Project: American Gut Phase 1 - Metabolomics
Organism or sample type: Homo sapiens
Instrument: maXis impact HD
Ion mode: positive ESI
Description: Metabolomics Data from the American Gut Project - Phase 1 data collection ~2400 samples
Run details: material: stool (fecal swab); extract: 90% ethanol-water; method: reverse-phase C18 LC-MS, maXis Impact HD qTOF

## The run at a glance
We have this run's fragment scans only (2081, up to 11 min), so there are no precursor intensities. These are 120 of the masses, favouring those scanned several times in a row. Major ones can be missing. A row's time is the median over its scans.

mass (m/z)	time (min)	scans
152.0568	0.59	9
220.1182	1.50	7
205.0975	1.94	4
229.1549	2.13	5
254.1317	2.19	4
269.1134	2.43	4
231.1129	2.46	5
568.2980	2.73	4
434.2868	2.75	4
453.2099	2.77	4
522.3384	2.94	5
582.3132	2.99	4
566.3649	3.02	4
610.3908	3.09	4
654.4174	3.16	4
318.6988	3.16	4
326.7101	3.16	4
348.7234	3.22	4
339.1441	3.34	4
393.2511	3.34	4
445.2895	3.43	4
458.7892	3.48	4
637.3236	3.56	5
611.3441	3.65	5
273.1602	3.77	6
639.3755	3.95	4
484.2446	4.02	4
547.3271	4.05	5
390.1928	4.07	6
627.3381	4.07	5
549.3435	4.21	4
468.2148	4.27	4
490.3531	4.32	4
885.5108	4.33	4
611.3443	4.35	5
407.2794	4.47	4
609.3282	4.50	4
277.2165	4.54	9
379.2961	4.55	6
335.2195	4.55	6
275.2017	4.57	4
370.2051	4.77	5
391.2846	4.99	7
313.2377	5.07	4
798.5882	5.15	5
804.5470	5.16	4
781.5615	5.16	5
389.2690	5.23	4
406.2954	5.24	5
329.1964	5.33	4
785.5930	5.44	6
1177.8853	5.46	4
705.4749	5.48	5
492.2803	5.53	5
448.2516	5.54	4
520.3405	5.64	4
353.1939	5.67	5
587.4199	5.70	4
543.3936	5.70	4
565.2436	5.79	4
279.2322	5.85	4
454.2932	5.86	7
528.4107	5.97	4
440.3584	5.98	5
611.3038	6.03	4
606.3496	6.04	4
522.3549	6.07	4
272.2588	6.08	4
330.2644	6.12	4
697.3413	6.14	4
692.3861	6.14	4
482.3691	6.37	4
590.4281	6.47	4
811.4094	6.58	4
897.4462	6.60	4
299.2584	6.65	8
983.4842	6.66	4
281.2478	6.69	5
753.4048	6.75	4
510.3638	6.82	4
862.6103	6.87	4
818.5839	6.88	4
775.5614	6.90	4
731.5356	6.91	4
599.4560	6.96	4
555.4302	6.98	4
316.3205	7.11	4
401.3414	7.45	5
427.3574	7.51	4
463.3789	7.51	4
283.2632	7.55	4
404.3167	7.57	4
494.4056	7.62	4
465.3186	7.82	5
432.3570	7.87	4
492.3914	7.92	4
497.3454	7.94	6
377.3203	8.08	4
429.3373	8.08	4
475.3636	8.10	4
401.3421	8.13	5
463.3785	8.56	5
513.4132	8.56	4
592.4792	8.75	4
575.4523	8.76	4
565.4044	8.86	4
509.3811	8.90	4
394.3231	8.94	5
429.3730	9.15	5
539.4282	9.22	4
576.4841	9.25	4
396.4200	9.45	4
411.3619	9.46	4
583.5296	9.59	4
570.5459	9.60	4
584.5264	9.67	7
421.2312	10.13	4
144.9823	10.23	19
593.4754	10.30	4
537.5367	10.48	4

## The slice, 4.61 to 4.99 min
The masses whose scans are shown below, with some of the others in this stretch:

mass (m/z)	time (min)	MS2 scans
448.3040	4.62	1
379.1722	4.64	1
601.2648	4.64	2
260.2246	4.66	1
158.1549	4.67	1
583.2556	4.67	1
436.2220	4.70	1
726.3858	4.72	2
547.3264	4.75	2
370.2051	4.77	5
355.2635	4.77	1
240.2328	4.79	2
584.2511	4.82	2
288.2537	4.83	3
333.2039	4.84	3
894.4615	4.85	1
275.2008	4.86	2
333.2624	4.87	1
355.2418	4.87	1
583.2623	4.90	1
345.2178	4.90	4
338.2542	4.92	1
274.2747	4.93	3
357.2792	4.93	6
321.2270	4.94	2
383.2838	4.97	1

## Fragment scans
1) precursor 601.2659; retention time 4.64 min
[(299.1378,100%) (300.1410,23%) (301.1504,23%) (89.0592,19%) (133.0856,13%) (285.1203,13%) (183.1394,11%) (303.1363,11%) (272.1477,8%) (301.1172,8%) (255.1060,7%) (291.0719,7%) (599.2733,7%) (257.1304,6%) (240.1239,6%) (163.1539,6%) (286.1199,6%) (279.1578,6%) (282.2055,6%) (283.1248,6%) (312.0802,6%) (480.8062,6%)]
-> Ion formula probably C33H37N4O7+. Likely class: Tetrapyrroles and derivatives.
Peak formulas, by exact mass:
- 240.1239 C12H18NO4+
- 283.1248 C8H19N4O7+
- 285.1203 C11H17N4O5+
- 286.1199 C15H16N3O3+
- 291.0719 C12H11N4O5+
- 299.1378 C14H21NO6+•
- 301.1172 C16H17N2O4+
- 301.1504 C12H21N4O5+
- 303.1363 C19H17N3O+•

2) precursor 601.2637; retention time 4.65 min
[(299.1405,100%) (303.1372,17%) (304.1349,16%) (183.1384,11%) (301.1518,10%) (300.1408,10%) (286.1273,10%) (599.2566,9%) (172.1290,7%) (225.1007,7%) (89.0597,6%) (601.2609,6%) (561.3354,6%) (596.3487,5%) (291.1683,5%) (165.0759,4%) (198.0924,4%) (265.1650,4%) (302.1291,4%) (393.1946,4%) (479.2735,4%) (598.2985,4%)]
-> Ion formula probably C33H37N4O7+. This scan alone may not settle the call.
Peak formulas, by exact mass:
- 165.0759 C6H13O5+
- 183.1384 C11H19O2+
- 198.0924 C13H12NO+
- 299.1405 C17H19N2O3+
- 301.1518 C12H21N4O5+
- 302.1291 C19H16N3O+
- 303.1372 C21H19O2+
- 304.1349 C20H18NO2+

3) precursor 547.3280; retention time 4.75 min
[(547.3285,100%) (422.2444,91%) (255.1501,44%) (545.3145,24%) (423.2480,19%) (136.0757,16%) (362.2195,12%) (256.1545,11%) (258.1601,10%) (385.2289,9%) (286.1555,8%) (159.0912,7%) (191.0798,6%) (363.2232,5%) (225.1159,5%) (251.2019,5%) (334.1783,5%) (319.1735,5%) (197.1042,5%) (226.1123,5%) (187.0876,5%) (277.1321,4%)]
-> Ion formula probably C32H43N4O4+. Likely class: Tetrapyrroles and derivatives. This scan alone may not settle the call.
Peak formulas, by exact mass:
- 136.0757 C8H10NO+
- 159.0912 C10H11N2+
- 187.0876 C11H11N2O+
- 197.1042 C8H13N4O2+
- 251.2019 C16H27O2+
- 255.1501 C16H19N2O+
- 258.1601 C15H20N3O+
- 286.1555 C16H20N3O2+
- 362.2195 C20H30N2O4+•
- 385.2289 C26H29N2O+ (C6H14N2O3 lost)
- 422.2444 C25H32N3O3+ (C7H11NO lost)
- 547.3285 precursor

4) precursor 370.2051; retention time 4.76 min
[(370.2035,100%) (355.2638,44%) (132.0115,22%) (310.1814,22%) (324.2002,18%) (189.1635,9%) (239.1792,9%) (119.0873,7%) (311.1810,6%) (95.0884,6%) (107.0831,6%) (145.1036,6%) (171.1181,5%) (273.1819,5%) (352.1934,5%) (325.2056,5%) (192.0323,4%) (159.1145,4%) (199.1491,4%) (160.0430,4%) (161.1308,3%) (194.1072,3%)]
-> Ion formula probably C19H32NO4S+.

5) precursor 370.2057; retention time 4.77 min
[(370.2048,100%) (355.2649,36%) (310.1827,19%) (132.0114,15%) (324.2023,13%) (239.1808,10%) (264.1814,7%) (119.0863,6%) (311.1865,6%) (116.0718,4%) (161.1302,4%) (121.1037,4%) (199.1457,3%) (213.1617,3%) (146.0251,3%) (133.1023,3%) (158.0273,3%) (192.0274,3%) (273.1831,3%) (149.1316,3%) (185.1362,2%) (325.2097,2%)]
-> Ion formula probably C19H32NO4S+. This scan alone may not settle the call.

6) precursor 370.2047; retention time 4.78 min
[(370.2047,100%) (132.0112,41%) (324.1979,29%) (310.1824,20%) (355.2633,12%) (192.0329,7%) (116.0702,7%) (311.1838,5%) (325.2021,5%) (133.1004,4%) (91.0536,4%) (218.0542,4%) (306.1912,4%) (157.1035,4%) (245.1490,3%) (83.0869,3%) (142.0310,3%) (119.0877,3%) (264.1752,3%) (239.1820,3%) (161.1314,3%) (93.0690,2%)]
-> Ion formula probably C19H32NO4S+.
Peak formulas, by exact mass:
- 91.0536 C7H7+
- 116.0702 C5H10NO2+
- 132.0112 C4H6NO2S+
- 133.1004 C10H13+
- 192.0329 C6H10NO4S+ (C13H22 lost)
- 239.1820 C15H27S+ (C4H5NO4 lost)
- 264.1752 C19H22N+
- 310.1824 C17H28NO2S+ (C2H4O2 lost)
- 324.1979 C18H30NO2S+ (CH2O2 lost)
- 370.2047 precursor

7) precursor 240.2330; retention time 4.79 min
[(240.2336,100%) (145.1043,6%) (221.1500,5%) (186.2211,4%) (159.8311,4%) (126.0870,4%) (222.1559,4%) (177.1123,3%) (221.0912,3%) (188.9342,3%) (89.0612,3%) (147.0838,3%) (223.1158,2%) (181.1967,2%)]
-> Ion formula probably C15H30NO+. This scan alone may not settle the call.

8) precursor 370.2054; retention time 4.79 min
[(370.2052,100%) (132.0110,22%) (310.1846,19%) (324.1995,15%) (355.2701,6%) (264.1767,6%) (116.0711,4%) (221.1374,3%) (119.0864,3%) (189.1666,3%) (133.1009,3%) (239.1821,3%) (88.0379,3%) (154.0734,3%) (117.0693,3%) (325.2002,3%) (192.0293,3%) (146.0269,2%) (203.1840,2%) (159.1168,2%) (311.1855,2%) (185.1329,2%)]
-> Ion formula probably C19H32NO4S+.
Peak formulas, by exact mass:
- 116.0711 C5H10NO2+
- 117.0693 C9H9+
- 119.0864 C9H11+
- 132.0110 C4H6NO2S+
- 133.1009 C10H13+
- 146.0269 C5H8NO2S+
- 159.1168 C12H15+
- 185.1329 C14H17+
- 189.1666 C11H25S+ (C8H7NO4 lost)
- 203.1840 C12H27S+ (C7H5NO4 lost)
- 239.1821 C15H27S+ (C4H5NO4 lost)
- 310.1846 C17H28NO2S+ (C2H4O2 lost)
- 324.1995 C18H30NO2S+ (CH2O2 lost)
- 370.2052 precursor

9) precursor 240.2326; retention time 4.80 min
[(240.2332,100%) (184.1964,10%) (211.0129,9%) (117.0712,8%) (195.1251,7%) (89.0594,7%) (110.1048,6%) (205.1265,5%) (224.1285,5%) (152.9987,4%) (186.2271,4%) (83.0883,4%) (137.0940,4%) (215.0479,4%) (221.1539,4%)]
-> Ion formula probably C15H30NO+. This scan alone may not settle the call.

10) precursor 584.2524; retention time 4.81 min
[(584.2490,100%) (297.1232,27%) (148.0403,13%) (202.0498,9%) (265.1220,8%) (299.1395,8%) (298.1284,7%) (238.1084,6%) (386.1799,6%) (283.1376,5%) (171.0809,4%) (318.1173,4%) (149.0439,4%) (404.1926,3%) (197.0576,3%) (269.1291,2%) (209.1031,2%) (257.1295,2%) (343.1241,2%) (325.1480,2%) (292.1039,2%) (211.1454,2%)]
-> Composition C31H38NO10+; not identified further. Likely class: Steroids and steroid derivatives. This scan alone may not settle the call.
Peak formulas, by exact mass:
- 148.0403 C8H6NO2+
- 171.0809 C12H11O+
- 202.0498 C11H8NO3+
- 209.1031 C8H17O6+
- 238.1084 C12H16NO4+
- 265.1220 C18H17O2+
- 283.1376 C11H23O8+
- 292.1039 C11H18NO8+
- 318.1173 C13H20NO8+
- 325.1480 C13H25O9+
- 386.1799 C18H28NO8+ (C13H10O2 lost)
- 404.1926 C18H30NO9+ (C13H8O lost)
- 584.2490 precursor

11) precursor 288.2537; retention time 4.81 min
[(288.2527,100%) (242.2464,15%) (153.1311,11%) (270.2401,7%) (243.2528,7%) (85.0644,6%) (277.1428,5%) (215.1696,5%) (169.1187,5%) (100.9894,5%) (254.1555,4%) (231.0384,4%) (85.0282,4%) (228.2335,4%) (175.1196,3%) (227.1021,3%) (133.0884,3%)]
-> Ion formula probably C16H34NO3+.

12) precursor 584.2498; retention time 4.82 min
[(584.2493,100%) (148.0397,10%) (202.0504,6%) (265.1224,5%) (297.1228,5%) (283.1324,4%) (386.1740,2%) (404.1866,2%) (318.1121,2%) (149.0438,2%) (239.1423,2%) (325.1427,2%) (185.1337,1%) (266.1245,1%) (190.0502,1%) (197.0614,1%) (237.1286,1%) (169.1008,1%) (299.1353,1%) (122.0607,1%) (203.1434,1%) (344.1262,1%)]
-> Tentative: Pyripyropene A (C31H37NO10, [M+H]+), CC(=O)OCC1(C)C(OC(C)=O)CCC2(C)C1CC(OC(C)=O)C1(C)Oc3cc(-c4cccnc4)oc(=O)c3C(O)C21, or a close isomer. Compound class: Lipids and lipid-like molecules / Steroids and steroid derivatives.
Peak formulas, by exact mass:
- 122.0607 C7H8NO+
- 148.0397 C8H6NO2+
- 190.0502 C10H8NO3+
- 202.0504 C11H8NO3+
- 203.1434 C14H19O+
- 237.1286 C17H17O+
- 239.1423 C17H19O+
- 265.1224 C18H17O2+
- 283.1324 C18H19O3+
- 318.1121 C20H16NO3+
- 325.1427 C20H21O4+
- 386.1740 C25H24NO3+ (C6H14O7 lost)
- 404.1866 C25H26NO4+ (C6H12O6 lost)
- 584.2493 precursor

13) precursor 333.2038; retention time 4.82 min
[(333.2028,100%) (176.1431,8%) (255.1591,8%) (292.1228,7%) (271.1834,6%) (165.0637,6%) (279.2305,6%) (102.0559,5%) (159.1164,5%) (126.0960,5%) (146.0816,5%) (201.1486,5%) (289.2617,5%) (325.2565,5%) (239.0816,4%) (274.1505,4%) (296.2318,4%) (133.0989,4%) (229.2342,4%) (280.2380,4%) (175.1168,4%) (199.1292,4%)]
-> Ion formula probably C18H30NaO4+. This ion alone may not settle the call.

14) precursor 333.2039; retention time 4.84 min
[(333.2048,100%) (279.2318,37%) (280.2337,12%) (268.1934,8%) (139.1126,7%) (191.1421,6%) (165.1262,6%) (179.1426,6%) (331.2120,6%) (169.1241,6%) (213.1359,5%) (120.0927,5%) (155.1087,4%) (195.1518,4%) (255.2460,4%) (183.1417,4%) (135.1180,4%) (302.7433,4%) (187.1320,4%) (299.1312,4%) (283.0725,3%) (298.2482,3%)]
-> Ion formula probably C18H30NaO4+. This ion alone may not settle the call.

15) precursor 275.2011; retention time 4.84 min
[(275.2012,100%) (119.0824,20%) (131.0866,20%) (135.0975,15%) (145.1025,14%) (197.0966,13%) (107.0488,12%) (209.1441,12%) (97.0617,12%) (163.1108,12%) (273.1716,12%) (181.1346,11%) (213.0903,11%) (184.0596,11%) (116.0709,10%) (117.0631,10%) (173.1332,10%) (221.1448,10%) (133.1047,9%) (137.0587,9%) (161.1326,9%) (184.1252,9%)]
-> Ion formula probably C18H27O2+. This scan alone may not settle the call.

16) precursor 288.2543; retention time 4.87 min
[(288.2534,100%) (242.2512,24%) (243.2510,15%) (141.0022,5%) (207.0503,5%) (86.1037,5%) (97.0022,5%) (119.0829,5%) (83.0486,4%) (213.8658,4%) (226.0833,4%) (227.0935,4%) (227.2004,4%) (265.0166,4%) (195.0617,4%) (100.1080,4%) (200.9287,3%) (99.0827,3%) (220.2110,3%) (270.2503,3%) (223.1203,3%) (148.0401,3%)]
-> Composition C16H34NO3+; not identified further. This scan alone may not settle the call.

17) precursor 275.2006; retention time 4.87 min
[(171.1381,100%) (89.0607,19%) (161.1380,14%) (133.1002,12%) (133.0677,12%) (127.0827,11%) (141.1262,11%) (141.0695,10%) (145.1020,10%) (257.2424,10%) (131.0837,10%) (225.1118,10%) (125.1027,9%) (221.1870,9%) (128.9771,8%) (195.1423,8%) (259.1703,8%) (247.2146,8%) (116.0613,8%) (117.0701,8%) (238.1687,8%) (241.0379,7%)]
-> Ion formula probably C18H27O2+.
Peak formulas, by exact mass:
- 117.0701 C9H9+ (C9H18O2 lost)
- 141.0695 C11H9+
- 145.1020 C11H13+ (C7H14O2 lost)
- 171.1381 C10H19O2+ (C8H8 lost)
- 259.1703 C17H23O2+ (CH4 lost)

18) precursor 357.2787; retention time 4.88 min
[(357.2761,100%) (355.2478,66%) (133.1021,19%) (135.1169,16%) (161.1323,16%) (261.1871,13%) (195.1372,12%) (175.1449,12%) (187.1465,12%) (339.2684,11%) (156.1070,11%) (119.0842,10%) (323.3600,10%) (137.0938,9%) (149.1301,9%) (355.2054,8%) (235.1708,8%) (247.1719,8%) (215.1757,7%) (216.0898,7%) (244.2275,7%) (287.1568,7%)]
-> Neutral losses: H2O to 339.2684. Low-mass fragments fit 161.1323 C12H17+, 135.1169 C10H15+.

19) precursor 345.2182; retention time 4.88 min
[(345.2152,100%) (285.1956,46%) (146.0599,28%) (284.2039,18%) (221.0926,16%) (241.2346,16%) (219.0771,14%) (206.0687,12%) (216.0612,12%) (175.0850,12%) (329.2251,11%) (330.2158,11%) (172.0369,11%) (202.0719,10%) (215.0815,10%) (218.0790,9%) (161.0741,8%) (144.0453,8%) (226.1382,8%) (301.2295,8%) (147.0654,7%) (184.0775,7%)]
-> Neutral losses: CO2 to 301.2295.

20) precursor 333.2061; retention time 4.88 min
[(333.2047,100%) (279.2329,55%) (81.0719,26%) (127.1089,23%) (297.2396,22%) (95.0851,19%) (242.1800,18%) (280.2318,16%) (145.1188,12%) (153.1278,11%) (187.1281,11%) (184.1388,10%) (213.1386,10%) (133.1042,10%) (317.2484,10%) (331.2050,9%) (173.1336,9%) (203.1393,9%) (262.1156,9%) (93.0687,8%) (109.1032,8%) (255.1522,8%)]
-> Ion formula probably C20H29O4+. Much of the strong signal is not assigned to this ion.

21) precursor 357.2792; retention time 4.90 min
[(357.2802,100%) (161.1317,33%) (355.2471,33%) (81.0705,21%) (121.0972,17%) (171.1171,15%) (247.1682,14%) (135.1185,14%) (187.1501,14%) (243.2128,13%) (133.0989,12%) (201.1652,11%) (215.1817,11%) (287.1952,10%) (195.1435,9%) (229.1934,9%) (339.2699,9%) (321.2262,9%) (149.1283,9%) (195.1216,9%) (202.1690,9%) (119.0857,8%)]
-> Ion formula probably C24H37O2+.

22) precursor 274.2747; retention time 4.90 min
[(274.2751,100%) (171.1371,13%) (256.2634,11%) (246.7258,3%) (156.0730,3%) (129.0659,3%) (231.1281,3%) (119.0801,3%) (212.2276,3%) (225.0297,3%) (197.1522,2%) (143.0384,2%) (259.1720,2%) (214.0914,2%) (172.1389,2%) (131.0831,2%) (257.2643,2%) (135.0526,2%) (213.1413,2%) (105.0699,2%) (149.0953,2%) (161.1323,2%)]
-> Ion formula probably C16H36NO2+.

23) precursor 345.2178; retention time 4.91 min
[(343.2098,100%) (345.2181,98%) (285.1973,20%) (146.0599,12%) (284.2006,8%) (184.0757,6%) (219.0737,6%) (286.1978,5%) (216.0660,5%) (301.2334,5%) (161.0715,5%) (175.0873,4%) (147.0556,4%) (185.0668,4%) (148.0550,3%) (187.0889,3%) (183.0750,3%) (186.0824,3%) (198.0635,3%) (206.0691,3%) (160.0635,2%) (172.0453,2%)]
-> Ion formula probably C20H29N2O3+. This scan alone may not settle the call.

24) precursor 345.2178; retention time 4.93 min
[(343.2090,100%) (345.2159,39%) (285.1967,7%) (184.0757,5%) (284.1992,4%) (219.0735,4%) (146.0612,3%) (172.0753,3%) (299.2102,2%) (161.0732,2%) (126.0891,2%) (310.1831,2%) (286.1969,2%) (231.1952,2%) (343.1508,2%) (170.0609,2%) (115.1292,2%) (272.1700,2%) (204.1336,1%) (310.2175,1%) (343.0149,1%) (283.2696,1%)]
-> Composition C20H29N2O3+; not identified further. This scan alone may not settle the call. Much of the strong signal is not assigned to this ion.

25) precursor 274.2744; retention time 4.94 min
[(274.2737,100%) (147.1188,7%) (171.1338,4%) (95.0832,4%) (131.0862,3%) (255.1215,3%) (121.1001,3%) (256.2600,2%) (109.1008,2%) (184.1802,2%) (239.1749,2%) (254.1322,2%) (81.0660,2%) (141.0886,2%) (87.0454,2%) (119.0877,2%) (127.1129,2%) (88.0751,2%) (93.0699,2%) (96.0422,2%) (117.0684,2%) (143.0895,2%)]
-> Ion formula probably C16H36NO2+.

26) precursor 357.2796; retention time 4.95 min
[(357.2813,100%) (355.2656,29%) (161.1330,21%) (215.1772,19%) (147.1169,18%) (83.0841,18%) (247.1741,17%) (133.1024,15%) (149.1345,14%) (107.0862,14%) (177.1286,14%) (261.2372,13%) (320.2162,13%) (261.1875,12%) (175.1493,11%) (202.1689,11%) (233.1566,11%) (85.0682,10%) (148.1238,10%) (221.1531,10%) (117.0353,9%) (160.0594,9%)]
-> Low-mass fragments fit 161.1330 C12H17+, 147.1169 C11H15+, 107.0862 C8H11+.

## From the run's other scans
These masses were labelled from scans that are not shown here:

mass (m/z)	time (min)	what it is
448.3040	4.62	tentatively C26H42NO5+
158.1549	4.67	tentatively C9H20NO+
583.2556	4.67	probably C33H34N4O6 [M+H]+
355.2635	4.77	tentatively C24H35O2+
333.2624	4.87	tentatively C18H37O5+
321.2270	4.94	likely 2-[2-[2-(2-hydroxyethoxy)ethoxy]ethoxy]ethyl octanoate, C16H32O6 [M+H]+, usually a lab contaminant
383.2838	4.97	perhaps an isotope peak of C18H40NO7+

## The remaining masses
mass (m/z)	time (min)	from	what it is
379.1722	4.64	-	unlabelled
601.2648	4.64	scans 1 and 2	tentatively C33H37N4O7+
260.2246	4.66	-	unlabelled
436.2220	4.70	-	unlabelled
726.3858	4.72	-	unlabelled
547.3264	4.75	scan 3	tentatively C32H43N4O4+
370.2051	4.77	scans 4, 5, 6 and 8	tentatively C19H32NO4S+
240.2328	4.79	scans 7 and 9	tentatively C15H30NO+
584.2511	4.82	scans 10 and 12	tentatively Pyripyropene A or an isomer, C31H37NO10 [M+H]+
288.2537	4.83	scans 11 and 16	tentatively C16H34NO3+
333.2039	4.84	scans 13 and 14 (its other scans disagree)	tentatively C18H30NaO4+
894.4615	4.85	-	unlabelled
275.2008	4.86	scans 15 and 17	tentatively C18H27O2+
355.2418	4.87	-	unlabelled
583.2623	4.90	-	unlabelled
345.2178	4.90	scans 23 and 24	tentatively C20H29N2O3+
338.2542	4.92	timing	probably [M+NH4]+ of the molecule that gives 321.2270 (C16H32O6), usually a lab contaminant
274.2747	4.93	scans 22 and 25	tentatively C16H36NO2+
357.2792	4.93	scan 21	tentatively C24H37O2+

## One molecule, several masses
- At 4.94 min, 2 masses probably come from one molecule, likely 2-[2-[2-(2-hydroxyethoxy)ethoxy]ethoxy]ethyl octanoate (C16H32O6), usually a lab contaminant: 321.2270 [M+H]+ and 338.2542 [M+NH4]+.